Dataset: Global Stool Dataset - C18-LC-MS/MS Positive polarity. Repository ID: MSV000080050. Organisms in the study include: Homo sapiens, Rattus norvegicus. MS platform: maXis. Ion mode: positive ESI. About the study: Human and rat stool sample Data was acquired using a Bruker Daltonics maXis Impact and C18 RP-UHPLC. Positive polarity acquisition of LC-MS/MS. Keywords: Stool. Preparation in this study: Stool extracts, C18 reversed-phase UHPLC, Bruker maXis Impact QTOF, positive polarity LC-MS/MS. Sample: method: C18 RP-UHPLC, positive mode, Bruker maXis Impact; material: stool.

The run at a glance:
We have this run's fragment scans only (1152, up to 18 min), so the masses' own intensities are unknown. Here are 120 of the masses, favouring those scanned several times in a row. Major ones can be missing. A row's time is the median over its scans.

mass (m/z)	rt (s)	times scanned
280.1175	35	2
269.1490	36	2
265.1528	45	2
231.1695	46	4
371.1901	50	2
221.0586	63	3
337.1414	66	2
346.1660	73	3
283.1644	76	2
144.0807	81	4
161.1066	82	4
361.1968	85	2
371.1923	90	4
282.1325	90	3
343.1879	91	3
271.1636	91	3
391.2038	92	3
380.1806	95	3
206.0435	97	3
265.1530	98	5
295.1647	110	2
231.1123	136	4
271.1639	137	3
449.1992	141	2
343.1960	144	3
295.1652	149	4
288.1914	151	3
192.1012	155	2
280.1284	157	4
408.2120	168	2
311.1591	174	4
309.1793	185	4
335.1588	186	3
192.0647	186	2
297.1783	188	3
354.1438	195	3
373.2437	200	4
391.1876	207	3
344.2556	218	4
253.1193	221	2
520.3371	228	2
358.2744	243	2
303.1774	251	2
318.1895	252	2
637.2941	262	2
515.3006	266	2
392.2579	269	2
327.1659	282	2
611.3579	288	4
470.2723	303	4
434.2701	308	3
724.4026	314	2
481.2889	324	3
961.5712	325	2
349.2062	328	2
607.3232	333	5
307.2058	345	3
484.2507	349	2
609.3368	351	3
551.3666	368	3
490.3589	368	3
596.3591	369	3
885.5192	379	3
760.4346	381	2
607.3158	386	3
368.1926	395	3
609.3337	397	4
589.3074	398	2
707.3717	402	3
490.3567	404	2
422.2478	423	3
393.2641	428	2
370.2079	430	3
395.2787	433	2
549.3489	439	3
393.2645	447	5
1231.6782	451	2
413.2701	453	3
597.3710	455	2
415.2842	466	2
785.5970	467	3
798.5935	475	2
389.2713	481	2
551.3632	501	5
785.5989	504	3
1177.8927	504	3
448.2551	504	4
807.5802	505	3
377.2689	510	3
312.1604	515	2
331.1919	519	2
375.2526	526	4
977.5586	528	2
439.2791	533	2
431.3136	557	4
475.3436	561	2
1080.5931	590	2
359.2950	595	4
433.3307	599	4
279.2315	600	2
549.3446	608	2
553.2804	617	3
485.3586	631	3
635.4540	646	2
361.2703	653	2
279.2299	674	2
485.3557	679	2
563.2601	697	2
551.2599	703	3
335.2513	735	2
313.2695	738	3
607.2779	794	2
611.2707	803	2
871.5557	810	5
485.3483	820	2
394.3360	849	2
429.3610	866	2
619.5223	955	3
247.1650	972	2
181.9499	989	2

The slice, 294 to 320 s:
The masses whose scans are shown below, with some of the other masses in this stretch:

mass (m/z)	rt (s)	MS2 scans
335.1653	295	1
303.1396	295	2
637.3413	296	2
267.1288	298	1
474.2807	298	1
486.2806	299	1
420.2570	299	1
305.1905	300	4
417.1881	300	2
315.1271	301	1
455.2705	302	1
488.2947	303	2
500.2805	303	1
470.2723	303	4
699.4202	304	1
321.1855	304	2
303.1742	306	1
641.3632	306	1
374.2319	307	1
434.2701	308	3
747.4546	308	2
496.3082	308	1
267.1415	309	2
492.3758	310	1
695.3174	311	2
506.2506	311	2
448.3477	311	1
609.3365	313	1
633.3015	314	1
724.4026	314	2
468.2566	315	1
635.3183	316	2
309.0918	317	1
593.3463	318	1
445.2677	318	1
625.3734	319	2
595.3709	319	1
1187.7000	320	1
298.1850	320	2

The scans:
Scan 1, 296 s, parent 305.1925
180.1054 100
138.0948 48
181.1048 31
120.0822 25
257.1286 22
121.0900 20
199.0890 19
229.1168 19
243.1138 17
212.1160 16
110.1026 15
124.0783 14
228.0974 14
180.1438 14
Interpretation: Not annotated.

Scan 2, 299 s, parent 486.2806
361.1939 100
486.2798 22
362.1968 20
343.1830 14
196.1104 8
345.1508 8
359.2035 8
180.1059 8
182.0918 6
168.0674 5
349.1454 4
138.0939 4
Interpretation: Tentative formulas, best first: C27H40N3O3S+, score 0.24.

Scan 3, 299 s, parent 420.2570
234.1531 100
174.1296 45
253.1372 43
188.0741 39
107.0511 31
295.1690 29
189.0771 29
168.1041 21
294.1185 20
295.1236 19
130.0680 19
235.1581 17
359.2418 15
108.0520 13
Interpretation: Unassigned.

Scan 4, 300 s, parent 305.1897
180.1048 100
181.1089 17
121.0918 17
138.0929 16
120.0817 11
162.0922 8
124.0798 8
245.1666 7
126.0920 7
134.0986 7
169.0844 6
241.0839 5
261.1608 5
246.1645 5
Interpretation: Best ion formula, uncertain: C17H25N2O3+. A better scan would help confirm this. Some main peaks are unassigned, so the spectrum may be mixed.

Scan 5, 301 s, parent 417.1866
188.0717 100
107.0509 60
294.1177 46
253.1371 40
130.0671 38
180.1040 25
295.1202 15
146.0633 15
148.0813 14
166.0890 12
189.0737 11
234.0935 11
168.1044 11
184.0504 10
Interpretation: C25H25N2O4+; most likely C25H24N2O4 as [M+H]+. No structure assigned. A better scan would help confirm this.
Annotated peaks:
  107.0509 C7H7O+
  180.1040 C10H14NO2+
  188.0717 C11H10NO2+
  234.0935 C16H12NO+ (loss of C9H13NO3)

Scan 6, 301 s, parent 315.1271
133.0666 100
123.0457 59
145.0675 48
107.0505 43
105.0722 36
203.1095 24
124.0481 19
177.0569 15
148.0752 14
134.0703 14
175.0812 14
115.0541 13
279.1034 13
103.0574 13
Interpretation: Best ion formula, uncertain: C18H19O5+. A better scan would help confirm this.
Ranked candidates for C18H18O5 [M+H]+:
  5-Hydroxyenterolactone, O=C1OCC(Cc2cccc(O)c2)C1Cc1cc(O)cc(O)c1, p=0.13
  6-Hydroxyenterolactone, O=C1OCC(Cc2cccc(O)c2)C1Cc1cc(O)ccc1O, p=0.07
  2-Hydroxyenterolactone, O=C1OCC(Cc2cccc(O)c2)C1Cc1cccc(O)c1O, p=0.03
  none of these, p=0.77
Annotated peaks:
  107.0505 C7H7O+
  115.0541 C9H7+
  123.0457 C7H7O2+ (loss of C11H12O3)
  133.0666 C9H9O+ (loss of C9H10O4)
  279.1034 C18H15O3+ (loss of 2 H2O)

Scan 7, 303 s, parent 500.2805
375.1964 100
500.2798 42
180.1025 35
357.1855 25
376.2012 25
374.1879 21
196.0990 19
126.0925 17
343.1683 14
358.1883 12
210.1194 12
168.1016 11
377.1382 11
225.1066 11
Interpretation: Unknown.

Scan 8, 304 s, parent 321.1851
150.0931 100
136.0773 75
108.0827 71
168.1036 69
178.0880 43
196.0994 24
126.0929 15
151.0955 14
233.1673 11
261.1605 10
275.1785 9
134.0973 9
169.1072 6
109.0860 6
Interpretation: C17H25N2O4+; most likely C17H24N2O4 as [M+H]+. No structure assigned.
Annotated peaks:
  126.0929 C7H12NO+ (loss of C10H13NO3)
  134.0973 C9H12N+ (loss of C8H13NO4)
  136.0773 C8H10NO+ (loss of C9H15NO3)
  150.0931 C9H12NO+ (loss of C8H13NO3)
  168.1036 C9H14NO2+ (loss of C8H11NO2)
  178.0880 C10H12NO2+ (loss of C7H13NO2)
  233.1673 C14H21N2O+ (loss of C3H4O3)
  261.1605 C15H21N2O2+ (loss of C2H4O2)
  275.1785 C16H23N2O2+ (loss of CH2O2)

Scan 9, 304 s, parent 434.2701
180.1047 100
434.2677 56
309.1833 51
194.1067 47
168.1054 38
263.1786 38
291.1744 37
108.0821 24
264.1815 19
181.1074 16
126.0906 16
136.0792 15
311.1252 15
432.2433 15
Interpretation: Best ion formula, uncertain: C23H36N3O5+. A better scan would help confirm this.
Annotated peaks:
  108.0821 C7H10N+
  126.0906 C7H12NO+
  264.1815 C12H26NO5+ (loss of C11H10N2)
  291.1744 C21H23O+
  434.2677 precursor

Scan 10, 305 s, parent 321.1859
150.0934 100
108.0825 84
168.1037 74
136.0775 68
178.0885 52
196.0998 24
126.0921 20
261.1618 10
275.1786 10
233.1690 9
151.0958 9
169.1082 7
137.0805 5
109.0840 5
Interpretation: C17H25N2O4+; most likely C17H24N2O4 as [M+H]+. No structure assigned.
Annotated peaks:
  108.0825 C7H10N+
  126.0921 C7H12NO+ (loss of C10H13NO3)
  136.0775 C8H10NO+ (loss of C9H15NO3)
  168.1037 C9H14NO2+ (loss of C8H11NO2)
  261.1618 C15H21N2O2+ (loss of C2H4O2)
  275.1786 C16H23N2O2+ (loss of CH2O2)

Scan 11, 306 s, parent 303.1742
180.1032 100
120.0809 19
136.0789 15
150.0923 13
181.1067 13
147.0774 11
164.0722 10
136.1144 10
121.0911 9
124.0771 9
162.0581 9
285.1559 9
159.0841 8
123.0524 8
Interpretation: Elutes with scan 8, and together they fit one molecule, C17H24N2O4, as [M+H]+ there and [M+H-H2O]+ here. The ion is then C17H23N2O3+.
Annotated peaks:
  120.0809 C8H10N+ (loss of C9H13NO3)
  124.0771 C7H10NO+ (loss of C10H13NO2)
  147.0774 C5H11N2O3+ (loss of C12H12)
  150.0923 C9H12NO+ (loss of C8H11NO2)
  164.0722 C9H10NO2+ (loss of C8H13NO)
  180.1032 C10H14NO2+ (loss of C7H9NO)

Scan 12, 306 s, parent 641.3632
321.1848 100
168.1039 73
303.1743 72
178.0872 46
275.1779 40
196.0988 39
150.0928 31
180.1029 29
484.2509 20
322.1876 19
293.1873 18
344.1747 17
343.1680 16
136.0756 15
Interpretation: Elutes with scan 8, and together they fit one molecule, C17H24N2O4, as [M+H]+ there and [2M+H]+ here. Going by this scan only: Possibly a dimer of the ion at 321.1848. By mass alone: 150.0928 C9H12NO+.

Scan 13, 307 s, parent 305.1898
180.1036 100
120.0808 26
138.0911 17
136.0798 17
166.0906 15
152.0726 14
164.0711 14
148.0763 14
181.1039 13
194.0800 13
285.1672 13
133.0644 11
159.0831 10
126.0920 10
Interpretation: C17H25N2O3+; most likely C17H24N2O3 as [M+H]+. No structure assigned. A better scan would help confirm this.
Annotated peaks:
  120.0808 C8H10N+ (loss of C9H15NO3)
  126.0920 C7H12NO+ (loss of C10H13NO2)
  133.0644 C9H9O+ (loss of C8H16N2O2)
  138.0911 C8H12NO+ (loss of C9H13NO2)
  148.0763 C9H10NO+ (loss of C8H15NO2)
  164.0711 C9H10NO2+ (loss of C8H15NO)
  180.1036 C10H14NO2+ (loss of C7H11NO)
  194.0800 C10H12NO3+ (loss of C7H13N)

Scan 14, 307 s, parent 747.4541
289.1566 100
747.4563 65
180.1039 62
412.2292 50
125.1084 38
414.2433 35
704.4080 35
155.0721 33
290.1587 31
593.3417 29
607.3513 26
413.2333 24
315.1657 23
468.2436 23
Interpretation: By mass alone: 125.1084 C7H13N2+.

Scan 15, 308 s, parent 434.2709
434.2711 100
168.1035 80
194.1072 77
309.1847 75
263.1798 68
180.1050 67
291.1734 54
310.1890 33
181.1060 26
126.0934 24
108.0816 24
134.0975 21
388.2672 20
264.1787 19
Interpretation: By mass alone: 134.0975 C9H12N+, 108.0816 C7H10N+. Tentative formulas, best first: C21H41NO6P+, score 0.18.

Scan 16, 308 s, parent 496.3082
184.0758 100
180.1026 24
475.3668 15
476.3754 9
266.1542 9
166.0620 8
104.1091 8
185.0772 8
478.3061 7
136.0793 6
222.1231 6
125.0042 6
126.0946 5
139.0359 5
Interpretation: Best ion formula, uncertain: C23H47NO8P+.
Annotated peaks:
  166.0620 C5H13NO3P+
  180.1026 C10H14NO2+
  184.0758 C12H10NO+

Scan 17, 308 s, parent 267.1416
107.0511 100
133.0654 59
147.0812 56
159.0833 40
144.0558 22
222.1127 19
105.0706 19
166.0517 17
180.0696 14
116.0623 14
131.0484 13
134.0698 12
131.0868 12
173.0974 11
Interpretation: Best ion formula, uncertain: C18H19O2+.

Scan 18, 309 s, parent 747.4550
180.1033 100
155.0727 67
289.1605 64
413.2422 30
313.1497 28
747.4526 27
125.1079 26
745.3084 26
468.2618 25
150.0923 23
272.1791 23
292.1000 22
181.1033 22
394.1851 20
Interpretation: By mass alone: 125.1079 C7H13N2+.

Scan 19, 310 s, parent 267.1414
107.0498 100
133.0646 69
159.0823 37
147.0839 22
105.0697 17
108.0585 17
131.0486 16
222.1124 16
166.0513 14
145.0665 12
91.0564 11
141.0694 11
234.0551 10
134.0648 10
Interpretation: Best ion formula, uncertain: C18H19O2+. A better scan would help confirm this.
Annotated peaks:
  105.0697 C8H9+ (loss of C10H10O2)
  107.0498 C7H7O+ (loss of C11H12O)
  131.0486 C9H7O+ (loss of C9H12O)
  133.0646 C9H9O+ (loss of C9H10O)
  141.0694 C11H9+ (loss of C7H10O2)
  145.0665 C10H9O+ (loss of C8H10O)
  159.0823 C11H11O+ (loss of C7H8O)

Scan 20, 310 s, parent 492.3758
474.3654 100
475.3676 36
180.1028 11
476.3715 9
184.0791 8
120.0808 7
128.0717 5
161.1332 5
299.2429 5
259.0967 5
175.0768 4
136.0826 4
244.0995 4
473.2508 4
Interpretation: Best ion formula, uncertain: C29H50NO5+. A better scan would help confirm this.

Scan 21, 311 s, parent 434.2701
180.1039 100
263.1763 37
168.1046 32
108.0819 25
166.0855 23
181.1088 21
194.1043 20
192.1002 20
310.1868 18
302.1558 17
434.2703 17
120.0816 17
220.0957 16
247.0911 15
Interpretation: Composition C23H36N3O5+; not identified further. A better scan would help confirm this.
Annotated peaks:
  108.0819 C7H10N+
  120.0816 C8H10N+
  166.0855 C9H12NO2+
  180.1039 C10H14NO2+
  194.1043 C7H16NO5+
  220.0957 C12H14NO3+
  263.1763 C15H23N2O2+ (loss of C8H13NO3)
  302.1558 C21H20NO+
  434.2703 precursor

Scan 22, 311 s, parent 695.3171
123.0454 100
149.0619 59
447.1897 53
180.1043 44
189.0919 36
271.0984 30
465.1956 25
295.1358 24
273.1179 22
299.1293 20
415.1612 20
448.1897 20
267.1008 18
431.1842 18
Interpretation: By mass alone: 123.0454 C7H7O2+.

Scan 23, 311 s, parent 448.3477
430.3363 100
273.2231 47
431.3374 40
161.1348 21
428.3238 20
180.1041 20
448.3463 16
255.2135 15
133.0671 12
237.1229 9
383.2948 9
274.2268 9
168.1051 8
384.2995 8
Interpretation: Composition C27H46NO4+; not identified further. A better scan would help confirm this.
Annotated peaks:
  180.1041 C10H14NO2+
  255.2135 C19H27+ (loss of C8H19NO4)
  273.2231 C19H29O+ (loss of C8H17NO3)
  383.2948 C26H39O2+
  430.3363 C27H44NO3+ (loss of H2O)
  448.3463 precursor

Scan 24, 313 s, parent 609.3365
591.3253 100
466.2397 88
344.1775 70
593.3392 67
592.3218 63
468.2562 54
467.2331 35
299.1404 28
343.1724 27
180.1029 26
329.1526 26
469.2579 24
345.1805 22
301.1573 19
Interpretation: C33H45N4O7+; most likely C33H44N4O7 as [M+H]+. No structure assigned.
Ranked candidates for C33H44N4O7 [M+H]+:
  C=CC1=C(C)C(Cc2[nH]c(Cc3[nH]c(CC4NC(=O)C(C)C4CCO)c(C)c3CCC(=O)O)c(CCC(=O)O)c2C)NC1=O, p=0.07
  CCC1=C(C)C(O)(Cc2[nH]c(Cc3[nH]c(CC4NC(=O)C(C)=C4CC)c(C)c3CCC(=O)O)c(CCC(=O)O)c2C)NC1=O, p=0.04
  none of these, p=0.89
Annotated peaks:
  180.1029 C10H14NO2+
  299.1404 C17H19N2O3+
  343.1724 C24H23O2+
  344.1775 C22H22N3O+
  466.2397 C31H32NO3+
  468.2562 C31H34NO3+

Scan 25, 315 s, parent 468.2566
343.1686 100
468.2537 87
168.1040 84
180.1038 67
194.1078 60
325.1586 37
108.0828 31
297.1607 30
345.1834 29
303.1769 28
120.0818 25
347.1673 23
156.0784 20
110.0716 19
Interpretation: By mass alone: 120.0818 C8H10N+. Commonly read as 120.0818 (phenylalanine immonium), though other structures fit.

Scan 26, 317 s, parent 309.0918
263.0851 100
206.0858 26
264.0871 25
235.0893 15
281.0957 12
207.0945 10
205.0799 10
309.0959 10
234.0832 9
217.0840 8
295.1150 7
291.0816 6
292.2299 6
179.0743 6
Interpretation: Best ion formula, uncertain: C14H17N2O4S+.
Annotated peaks:
  205.0799 C11H13N2S+ (loss of C3H4O4)
  207.0945 C11H15N2S+ (loss of C3H2O4)
  235.0893 C12H15N2OS+ (loss of C2H2O3)
  263.0851 C13H15N2O2S+ (loss of CH2O2)
  281.0957 C13H17N2O3S+ (loss of CO)
  291.0816 C14H15N2O3S+ (loss of H2O)

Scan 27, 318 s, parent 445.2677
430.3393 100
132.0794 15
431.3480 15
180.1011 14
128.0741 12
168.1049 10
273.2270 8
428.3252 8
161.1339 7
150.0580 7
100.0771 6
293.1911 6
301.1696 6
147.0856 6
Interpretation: By mass alone: 161.1339 C12H17+, 100.0771 C5H10NO+.

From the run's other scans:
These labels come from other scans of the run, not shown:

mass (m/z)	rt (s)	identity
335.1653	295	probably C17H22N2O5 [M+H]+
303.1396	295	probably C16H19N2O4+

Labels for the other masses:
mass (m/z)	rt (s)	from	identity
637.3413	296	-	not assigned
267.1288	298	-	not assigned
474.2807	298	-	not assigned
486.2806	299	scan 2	not assigned
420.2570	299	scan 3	not assigned
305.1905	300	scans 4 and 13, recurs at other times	probably C17H24N2O3 [M+H]+ (perhaps background, or a peak's tail)
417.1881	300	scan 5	probably C25H24N2O4 [M+H]+
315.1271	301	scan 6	tentatively C18H19O5+
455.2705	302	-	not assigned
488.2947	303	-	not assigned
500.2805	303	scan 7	not assigned
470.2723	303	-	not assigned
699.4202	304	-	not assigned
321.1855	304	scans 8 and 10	probably C17H24N2O4 [M+H]+
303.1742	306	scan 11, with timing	probably [M+H-H2O]+ of the molecule that gives 321.1855 (C17H24N2O4)
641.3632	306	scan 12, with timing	probably [2M+H]+ of the molecule that gives 321.1855 (C17H24N2O4)
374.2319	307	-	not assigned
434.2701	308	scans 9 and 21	tentatively C23H36N3O5+
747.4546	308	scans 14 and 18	not assigned
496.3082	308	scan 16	tentatively C23H47NO8P+
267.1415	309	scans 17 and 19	tentatively C18H19O2+
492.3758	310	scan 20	tentatively C29H50NO5+
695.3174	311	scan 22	not assigned
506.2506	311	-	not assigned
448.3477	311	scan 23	probably C27H46NO4+
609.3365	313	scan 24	probably C33H44N4O7 [M+H]+
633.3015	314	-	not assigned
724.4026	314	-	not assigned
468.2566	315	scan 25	not assigned
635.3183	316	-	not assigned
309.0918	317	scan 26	tentatively C14H17N2O4S+
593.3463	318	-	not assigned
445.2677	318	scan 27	not assigned
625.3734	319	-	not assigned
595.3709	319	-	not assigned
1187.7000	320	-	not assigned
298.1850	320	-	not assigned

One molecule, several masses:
- At 304 s, 3 masses probably come from one molecule, C17H24N2O4: 321.1855 [M+H]+, 303.1742 [M+H-H2O]+ and 641.3632 [2M+H]+.